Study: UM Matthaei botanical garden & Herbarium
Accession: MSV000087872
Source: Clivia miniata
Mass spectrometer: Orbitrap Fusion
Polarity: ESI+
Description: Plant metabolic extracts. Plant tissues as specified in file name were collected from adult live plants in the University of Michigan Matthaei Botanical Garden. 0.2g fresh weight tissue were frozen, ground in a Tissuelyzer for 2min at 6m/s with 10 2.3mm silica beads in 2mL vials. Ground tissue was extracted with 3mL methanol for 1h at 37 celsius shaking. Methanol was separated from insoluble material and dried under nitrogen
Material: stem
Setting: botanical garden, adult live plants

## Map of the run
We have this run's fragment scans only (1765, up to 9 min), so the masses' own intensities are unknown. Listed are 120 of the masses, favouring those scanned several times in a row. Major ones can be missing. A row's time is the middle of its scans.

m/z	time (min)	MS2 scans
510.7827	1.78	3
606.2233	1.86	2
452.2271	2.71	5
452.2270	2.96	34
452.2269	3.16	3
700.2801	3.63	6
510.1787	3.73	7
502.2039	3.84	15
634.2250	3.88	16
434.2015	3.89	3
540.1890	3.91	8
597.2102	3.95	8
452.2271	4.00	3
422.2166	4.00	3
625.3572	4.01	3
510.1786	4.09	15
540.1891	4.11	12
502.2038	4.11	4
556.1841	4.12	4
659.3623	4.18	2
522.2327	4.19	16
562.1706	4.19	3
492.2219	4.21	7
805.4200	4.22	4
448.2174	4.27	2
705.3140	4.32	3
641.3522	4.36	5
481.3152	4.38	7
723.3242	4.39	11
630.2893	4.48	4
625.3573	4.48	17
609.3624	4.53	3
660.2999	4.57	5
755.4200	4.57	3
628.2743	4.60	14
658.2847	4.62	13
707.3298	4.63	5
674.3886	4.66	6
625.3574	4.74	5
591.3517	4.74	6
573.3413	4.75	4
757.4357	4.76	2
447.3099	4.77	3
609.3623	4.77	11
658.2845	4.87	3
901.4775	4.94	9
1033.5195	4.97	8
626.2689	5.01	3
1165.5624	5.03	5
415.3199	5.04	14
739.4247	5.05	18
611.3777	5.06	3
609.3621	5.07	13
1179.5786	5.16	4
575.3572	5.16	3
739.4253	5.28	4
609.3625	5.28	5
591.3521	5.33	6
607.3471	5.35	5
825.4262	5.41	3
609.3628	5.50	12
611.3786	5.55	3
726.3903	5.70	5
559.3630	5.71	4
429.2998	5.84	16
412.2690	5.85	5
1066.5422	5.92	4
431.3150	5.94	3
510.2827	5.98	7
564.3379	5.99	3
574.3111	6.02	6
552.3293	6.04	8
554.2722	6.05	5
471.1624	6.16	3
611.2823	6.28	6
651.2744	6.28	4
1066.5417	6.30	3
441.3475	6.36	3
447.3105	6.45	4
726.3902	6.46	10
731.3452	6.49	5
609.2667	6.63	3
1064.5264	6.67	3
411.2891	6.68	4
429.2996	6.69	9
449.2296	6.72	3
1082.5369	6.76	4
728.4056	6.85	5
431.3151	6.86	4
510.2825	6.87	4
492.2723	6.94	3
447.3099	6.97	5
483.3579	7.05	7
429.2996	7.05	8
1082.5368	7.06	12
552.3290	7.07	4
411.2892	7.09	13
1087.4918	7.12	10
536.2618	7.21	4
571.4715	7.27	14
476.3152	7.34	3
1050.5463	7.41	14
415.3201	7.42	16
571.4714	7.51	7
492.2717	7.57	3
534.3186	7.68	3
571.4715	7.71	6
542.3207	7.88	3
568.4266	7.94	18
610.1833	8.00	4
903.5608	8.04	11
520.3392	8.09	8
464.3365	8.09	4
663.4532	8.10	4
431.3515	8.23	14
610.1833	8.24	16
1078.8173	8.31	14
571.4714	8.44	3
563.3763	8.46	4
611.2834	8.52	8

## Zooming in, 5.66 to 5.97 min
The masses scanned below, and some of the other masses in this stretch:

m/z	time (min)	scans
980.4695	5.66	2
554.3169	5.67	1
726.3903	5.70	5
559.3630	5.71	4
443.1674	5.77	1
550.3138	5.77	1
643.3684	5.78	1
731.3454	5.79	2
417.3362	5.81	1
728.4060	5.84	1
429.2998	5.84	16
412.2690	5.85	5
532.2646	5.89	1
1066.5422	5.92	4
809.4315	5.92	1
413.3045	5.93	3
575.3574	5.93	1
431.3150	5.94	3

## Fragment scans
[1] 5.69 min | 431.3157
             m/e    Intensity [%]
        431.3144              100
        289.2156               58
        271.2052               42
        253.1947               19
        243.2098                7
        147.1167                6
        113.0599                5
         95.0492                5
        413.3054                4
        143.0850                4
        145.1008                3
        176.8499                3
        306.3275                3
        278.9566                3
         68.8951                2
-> The ion is C27H43O4+. Confidence 1.00.
Fragment ions:
  95.0492 C6H7O+
  113.0599 C6H9O2+
  143.0850 C11H11+
  145.1008 C11H13+
  147.1167 C11H15+
  243.2098 C18H27+
  253.1947 C19H25+
  271.2052 C19H27O+
  289.2156 C19H29O2+
  413.3054 C27H41O3+
  431.3144 precursor

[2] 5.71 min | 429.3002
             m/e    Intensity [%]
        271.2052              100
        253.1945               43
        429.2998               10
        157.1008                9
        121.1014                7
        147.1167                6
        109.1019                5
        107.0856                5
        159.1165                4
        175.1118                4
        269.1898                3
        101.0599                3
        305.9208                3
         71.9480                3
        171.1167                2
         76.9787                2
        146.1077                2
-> Ion C27H41O4+, likely [M+H]+ of C27H40O4; structure open. Confidence 0.84. Likely class: Steroids and steroid derivatives.
Fragment ions:
  107.0856 C8H11+
  109.1019 C8H13+
  121.1014 C9H13+
  147.1167 C11H15+
  157.1008 C12H13+
  159.1165 C12H15+
  253.1945 C19H25+
  271.2052 C19H27O+
  429.2998 precursor

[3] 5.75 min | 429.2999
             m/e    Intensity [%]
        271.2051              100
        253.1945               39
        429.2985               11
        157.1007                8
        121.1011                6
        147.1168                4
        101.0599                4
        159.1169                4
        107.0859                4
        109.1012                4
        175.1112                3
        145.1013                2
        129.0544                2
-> Ion C27H41O4+, likely [M+H]+ of C27H40O4; structure open. Confidence 0.84. Likely class: Steroids and steroid derivatives.
Fragment ions:
  121.1011 C9H13+
  157.1007 C12H13+
  253.1945 C19H25+
  271.2051 C19H27O+
  429.2985 precursor

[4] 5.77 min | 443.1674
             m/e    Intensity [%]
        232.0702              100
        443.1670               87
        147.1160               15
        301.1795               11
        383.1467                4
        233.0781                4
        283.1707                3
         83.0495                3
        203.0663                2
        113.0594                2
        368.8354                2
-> Ion C22H28NaO8+, likely [M+Na]+ of C22H28O8; structure open. Confidence 0.94.
Structure candidates for C22H28O8 [M+Na]+, most likely first:
  COc1cc(CC(CO)Oc2c(OC)cc(C=CCO)cc2OC)cc(OC)c1O 0.18
  not listed 0.82
Fragment ions:
  147.1160 C11H15+
  232.0702 C11H13NaO4+•
  301.1795 C19H25O3+
  383.1467 C20H24NaO6+
  443.1670 precursor

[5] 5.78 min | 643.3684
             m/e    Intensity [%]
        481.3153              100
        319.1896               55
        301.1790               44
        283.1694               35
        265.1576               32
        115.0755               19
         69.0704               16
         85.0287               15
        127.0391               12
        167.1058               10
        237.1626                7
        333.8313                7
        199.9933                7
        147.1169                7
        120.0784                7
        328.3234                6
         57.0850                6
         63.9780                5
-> Ion C33H55O12+, likely [M+H]+ of C33H54O12; structure open. Confidence 0.96. Likely class: Steroids and steroid derivatives.
Fragment ions:
  69.0704 C5H9+
  85.0287 C4H5O2+
  115.0755 C6H11O2+
  127.0391 C6H7O3+
  147.1169 C11H15+
  265.1576 C19H21O+
  283.1694 C19H23O2+
  301.1790 C19H25O3+
  319.1896 C19H27O4+
  481.3153 C27H45O7+

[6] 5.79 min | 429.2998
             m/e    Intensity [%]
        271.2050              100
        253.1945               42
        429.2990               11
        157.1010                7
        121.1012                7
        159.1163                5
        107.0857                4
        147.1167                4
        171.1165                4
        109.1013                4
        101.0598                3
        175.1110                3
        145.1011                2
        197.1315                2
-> Ion C27H41O4+, likely [M+H]+ of C27H40O4; structure open. Confidence 0.84. Likely class: Steroids and steroid derivatives.
Fragment ions:
  107.0857 C8H11+
  121.1012 C9H13+
  147.1167 C11H15+
  157.1010 C12H13+
  159.1163 C12H15+
  171.1165 C13H15+
  253.1945 C19H25+
  271.2050 C19H27O+
  429.2990 precursor

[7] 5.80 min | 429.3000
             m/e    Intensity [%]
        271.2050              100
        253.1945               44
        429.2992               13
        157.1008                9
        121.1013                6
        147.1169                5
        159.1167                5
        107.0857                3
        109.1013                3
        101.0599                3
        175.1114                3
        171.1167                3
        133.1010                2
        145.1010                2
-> Ion C27H41O4+, likely [M+H]+ of C27H40O4; structure open. Confidence 0.84. Likely class: Steroids and steroid derivatives.
Fragment ions:
  121.1013 C9H13+
  147.1169 C11H15+
  157.1008 C12H13+
  159.1167 C12H15+
  253.1945 C19H25+
  271.2050 C19H27O+
  429.2992 precursor

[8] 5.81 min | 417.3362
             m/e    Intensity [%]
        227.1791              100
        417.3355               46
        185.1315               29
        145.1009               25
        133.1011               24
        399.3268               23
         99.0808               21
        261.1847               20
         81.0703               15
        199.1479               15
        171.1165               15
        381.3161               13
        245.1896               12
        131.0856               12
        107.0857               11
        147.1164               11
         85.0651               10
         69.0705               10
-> The ion is C27H45O3+. Confidence 1.00. Likely class: Steroids and steroid derivatives.
Fragment ions:
  69.0705 C5H9+
  81.0703 C6H9+
  85.0651 C5H9O+
  99.0808 C6H11O+
  107.0857 C8H11+
  131.0856 C10H11+
  133.1011 C10H13+
  145.1009 C11H13+
  147.1164 C11H15+
  171.1165 C13H15+
  199.1479 C15H19+
  227.1791 C17H23+
  245.1896 C17H25O+
  261.1847 C17H25O2+
  381.3161 C27H41O+
  399.3268 C27H43O2+
  417.3355 precursor

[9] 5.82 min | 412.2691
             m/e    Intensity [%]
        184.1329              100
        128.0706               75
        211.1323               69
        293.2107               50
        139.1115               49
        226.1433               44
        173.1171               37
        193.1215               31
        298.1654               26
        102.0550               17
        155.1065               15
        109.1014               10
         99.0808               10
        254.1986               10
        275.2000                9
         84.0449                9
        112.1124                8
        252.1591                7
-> Best ion formula, uncertain: C22H38NO6+. Confidence 0.79.
Fragment ions:
  84.0449 C4H6NO+
  99.0808 C6H11O+
  102.0550 C4H8NO2+
  109.1014 C8H13+
  112.1124 C7H14N+
  128.0706 C6H10NO2+
  139.1115 C9H15O+
  155.1065 C9H15O2+
  173.1171 C9H17O3+
  184.1329 C10H18NO2+
  193.1215 C12H17O2+
  211.1323 C12H19O3+
  226.1433 C12H20NO3+
  252.1591 C14H22NO3+
  275.2000 C18H27O2+
  293.2107 C18H29O3+
  298.1654 C15H24NO5+

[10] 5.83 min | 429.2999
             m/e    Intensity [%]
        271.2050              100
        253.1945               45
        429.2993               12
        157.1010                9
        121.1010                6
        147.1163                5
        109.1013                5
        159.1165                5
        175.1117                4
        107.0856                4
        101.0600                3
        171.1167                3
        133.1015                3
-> The ion is C27H41O4+. Confidence 1.00. Likely class: Steroids and steroid derivatives.
Fragment ions:
  109.1013 C8H13+
  121.1010 C9H13+
  147.1163 C11H15+
  157.1010 C12H13+
  159.1165 C12H15+
  253.1945 C19H25+
  271.2050 C19H27O+
  429.2993 precursor

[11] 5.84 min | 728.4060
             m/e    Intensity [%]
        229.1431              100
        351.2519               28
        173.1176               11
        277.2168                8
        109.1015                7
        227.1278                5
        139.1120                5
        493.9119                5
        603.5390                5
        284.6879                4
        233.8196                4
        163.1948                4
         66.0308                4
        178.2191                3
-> Fragments with one fitting formula: 173.1176 C9H17O3+, 109.1015 C8H13+. Ranked ion formulas (unconfirmed): C33H62NO16+ 0.48.

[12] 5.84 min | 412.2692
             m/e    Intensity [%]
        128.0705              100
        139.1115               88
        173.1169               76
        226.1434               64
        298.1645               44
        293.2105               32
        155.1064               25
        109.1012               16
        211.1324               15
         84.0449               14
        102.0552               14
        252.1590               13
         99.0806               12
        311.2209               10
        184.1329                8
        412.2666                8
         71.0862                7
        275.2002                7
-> Best ion formula, uncertain: C22H38NO6+. Confidence 0.79.
Fragment ions:
  71.0862 C5H11+
  84.0449 C4H6NO+
  99.0806 C6H11O+
  102.0552 C4H8NO2+
  109.1012 C8H13+
  128.0705 C6H10NO2+
  139.1115 C9H15O+
  155.1064 C9H15O2+
  173.1169 C9H17O3+
  184.1329 C10H18NO2+
  211.1324 C12H19O3+
  226.1434 C12H20NO3+
  252.1590 C14H22NO3+
  275.2002 C18H27O2+
  293.2105 C18H29O3+
  298.1645 C15H24NO5+
  311.2209 C18H31O4+
  412.2666 precursor

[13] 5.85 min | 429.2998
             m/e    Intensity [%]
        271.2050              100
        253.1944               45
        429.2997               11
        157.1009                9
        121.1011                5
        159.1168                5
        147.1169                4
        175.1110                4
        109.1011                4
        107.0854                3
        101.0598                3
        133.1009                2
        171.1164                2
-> Ion C27H41O4+, likely [M+H]+ of C27H40O4; structure open. Confidence 0.84.
Fragment ions:
  109.1011 C8H13+
  121.1011 C9H13+
  147.1169 C11H15+
  157.1009 C12H13+
  159.1168 C12H15+
  175.1110 C12H15O+
  253.1944 C19H25+
  271.2050 C19H27O+
  429.2997 precursor

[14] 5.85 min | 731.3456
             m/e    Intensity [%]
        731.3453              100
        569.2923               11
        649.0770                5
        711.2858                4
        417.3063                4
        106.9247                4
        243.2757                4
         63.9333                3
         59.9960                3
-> Best ion formula, uncertain: C35H55O16+. Another ion of the same compound would help confirm this.

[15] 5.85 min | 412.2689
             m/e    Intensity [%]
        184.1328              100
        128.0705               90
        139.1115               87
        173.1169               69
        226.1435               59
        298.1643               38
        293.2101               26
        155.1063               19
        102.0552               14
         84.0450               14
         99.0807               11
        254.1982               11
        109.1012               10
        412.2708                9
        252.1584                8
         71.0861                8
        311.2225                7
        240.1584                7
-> Best ion formula, uncertain: C22H38NO6+. Confidence 0.79.
Fragment ions:
  71.0861 C5H11+
  84.0450 C4H6NO+
  99.0807 C6H11O+
  102.0552 C4H8NO2+
  109.1012 C8H13+
  128.0705 C6H10NO2+
  139.1115 C9H15O+
  155.1063 C9H15O2+
  173.1169 C9H17O3+
  184.1328 C10H18NO2+
  226.1435 C12H20NO3+
  240.1584 C13H22NO3+
  252.1584 C14H22NO3+
  293.2101 C18H29O3+
  298.1643 C15H24NO5+
  311.2225 C18H31O4+
  412.2708 precursor

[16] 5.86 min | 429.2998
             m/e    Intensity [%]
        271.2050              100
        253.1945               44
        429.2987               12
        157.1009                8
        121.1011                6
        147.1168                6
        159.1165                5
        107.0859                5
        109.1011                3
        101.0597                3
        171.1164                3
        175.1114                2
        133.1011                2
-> Ion C27H41O4+, likely [M+H]+ of C27H40O4; structure open. Confidence 0.84. Likely class: Steroids and steroid derivatives.
Fragment ions:
  107.0859 C8H11+
  121.1011 C9H13+
  147.1168 C11H15+
  157.1009 C12H13+
  159.1165 C12H15+
  253.1945 C19H25+
  271.2050 C19H27O+
  429.2987 precursor

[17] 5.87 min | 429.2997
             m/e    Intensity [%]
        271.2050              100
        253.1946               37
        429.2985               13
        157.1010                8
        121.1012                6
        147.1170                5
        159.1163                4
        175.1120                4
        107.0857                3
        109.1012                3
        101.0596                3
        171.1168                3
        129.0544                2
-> The ion is C27H41O4+. Confidence 1.00.
Fragment ions:
  121.1012 C9H13+
  147.1170 C11H15+
  157.1010 C12H13+
  159.1163 C12H15+
  253.1946 C19H25+
  271.2050 C19H27O+
  429.2985 precursor

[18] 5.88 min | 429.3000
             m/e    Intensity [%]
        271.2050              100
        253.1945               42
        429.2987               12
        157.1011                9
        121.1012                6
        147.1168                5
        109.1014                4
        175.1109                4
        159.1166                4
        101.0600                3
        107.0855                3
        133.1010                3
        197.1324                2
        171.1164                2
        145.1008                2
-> The ion is C27H41O4+. Confidence 1.00. Likely class: Steroids and steroid derivatives.
Fragment ions:
  109.1014 C8H13+
  121.1012 C9H13+
  147.1168 C11H15+
  157.1011 C12H13+
  253.1945 C19H25+
  271.2050 C19H27O+
  429.2987 precursor

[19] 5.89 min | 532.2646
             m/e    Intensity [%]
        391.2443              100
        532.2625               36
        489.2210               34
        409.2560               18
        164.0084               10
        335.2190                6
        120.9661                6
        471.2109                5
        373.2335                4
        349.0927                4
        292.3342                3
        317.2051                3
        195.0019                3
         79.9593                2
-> A weak lead: LPE 18:2;O2, C23H44NO9P, [M+Na]+. Confidence 0.76.
Fragment ions:
  164.0084 C2H8NNaO4P+
  335.2190 C18H32NaO4+
  391.2443 C21H36NaO5+
  409.2560 C21H38NaO6+
  471.2109 C21H37NaO8P+
  489.2210 C21H39NaO9P+
  532.2625 precursor

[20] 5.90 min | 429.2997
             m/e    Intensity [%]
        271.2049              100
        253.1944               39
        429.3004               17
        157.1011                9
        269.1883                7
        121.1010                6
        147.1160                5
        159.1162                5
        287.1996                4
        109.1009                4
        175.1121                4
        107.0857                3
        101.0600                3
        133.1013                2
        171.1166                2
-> Ion C27H41O4+, likely [M+H]+ of C27H40O4; structure open. Confidence 0.84.
Fragment ions:
  109.1009 C8H13+
  121.1010 C9H13+
  147.1160 C11H15+
  157.1011 C12H13+
  159.1162 C12H15+
  253.1944 C19H25+
  271.2049 C19H27O+
  287.1996 C19H27O2+
  429.3004 precursor

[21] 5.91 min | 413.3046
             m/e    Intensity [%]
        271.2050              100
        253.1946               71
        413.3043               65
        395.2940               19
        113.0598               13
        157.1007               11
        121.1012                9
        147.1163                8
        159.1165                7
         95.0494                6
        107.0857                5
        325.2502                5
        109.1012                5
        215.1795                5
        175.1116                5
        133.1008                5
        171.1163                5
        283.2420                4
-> The ion is C27H41O3+. Confidence 0.99. Likely class: Steroids and steroid derivatives.
Fragment ions:
  95.0494 C6H7O+
  107.0857 C8H11+
  109.1012 C8H13+
  113.0598 C6H9O2+
  121.1012 C9H13+
  133.1008 C10H13+
  147.1163 C11H15+
  157.1007 C12H13+
  159.1165 C12H15+
  171.1163 C13H15+
  175.1116 C12H15O+
  215.1795 C16H23+
  253.1946 C19H25+
  271.2050 C19H27O+
  283.2420 C21H31+
  395.2940 C27H39O2+
  413.3043 precursor

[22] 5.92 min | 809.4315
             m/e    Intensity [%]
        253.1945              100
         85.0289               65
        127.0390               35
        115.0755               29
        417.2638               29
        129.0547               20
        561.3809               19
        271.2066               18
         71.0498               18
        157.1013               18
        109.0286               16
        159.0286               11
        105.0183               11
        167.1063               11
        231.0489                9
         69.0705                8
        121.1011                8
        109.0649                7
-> Best ion formula, uncertain: C42H65O15+. Confidence 0.80.
Fragment ions:
  69.0705 C5H9+
  71.0498 C4H7O+
  85.0289 C4H5O2+
  105.0183 C3H5O4+
  109.0286 C6H5O2+
  109.0649 C7H9O+
  115.0755 C6H11O2+
  121.1011 C9H13+
  127.0390 C6H7O3+
  129.0547 C6H9O3+
  157.1013 C12H13+
  159.0286 C6H7O5+
  167.1063 C10H15O2+
  231.0489 C9H11O7+
  253.1945 C19H25+
  271.2066 C19H27O+
  417.2638 C25H37O5+
  561.3809 C33H53O7+

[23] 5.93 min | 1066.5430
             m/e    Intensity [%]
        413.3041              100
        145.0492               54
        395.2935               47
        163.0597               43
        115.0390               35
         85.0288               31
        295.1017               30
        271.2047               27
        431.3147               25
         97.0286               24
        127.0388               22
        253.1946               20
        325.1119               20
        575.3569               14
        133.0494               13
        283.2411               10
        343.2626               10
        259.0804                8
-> Tentatively Terrestrosin D, CC1CCC2(OC1)OC1CC3C4CCC5CC(OC6OC(CO)C(OC7OC(CO)C(O)C(OC8OCC(O)C(O)C8O)C7OC7OC(CO)C(O)C(O)C7O)C(O)C6O)CCC5(C)C4CC(=O)C3(C)C1C2C or a related isomer (C50H80O23, [M+NH4]+). Confidence 0.54.
Fragment ions:
  85.0288 C4H5O2+
  97.0286 C5H5O2+
  115.0390 C5H7O3+
  127.0388 C6H7O3+
  133.0494 C5H9O4+
  145.0492 C6H9O4+
  163.0597 C6H11O5+
  253.1946 C19H25+
  259.0804 C11H15O7+
  271.2047 C19H27O+
  283.2411 C21H31+
  295.1017 C11H19O9+
  325.1119 C12H21O10+
  343.2626 C23H35O2+
  395.2935 C27H39O2+
  413.3041 C27H41O3+
  431.3147 C27H43O4+

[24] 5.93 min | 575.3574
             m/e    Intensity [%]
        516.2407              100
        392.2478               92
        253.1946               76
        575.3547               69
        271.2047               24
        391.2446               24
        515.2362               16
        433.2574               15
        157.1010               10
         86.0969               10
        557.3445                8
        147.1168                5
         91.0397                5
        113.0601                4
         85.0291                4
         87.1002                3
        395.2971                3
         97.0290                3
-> Fragments with one fitting formula: 157.1010 C12H13+, 86.0969 C5H12N+.

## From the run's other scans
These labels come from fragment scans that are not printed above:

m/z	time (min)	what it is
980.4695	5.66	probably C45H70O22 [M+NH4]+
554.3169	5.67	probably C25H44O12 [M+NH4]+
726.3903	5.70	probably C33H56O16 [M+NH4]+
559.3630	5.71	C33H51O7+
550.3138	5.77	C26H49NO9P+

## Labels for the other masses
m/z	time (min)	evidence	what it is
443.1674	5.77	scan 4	probably C22H28O8 [M+Na]+
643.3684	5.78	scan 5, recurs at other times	probably C33H54O12 [M+H]+ (perhaps background, or a peak's tail)
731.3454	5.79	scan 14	tentatively C35H55O16+
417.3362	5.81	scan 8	C27H45O3+
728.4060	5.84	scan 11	unknown
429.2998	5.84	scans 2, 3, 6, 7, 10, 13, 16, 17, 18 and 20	probably C27H40O4 [M+H]+
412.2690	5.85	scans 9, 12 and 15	tentatively C22H38NO6+
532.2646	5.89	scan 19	tentatively LPE 18:2;O2, C23H44NO9P [M+Na]+
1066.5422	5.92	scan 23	tentatively Terrestrosin D or an isomer, C50H80O23 [M+NH4]+
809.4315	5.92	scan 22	tentatively C42H65O15+
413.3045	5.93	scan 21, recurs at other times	C27H41O3+ (perhaps background, or a peak's tail)
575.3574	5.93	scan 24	unknown
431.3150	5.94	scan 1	C27H43O4+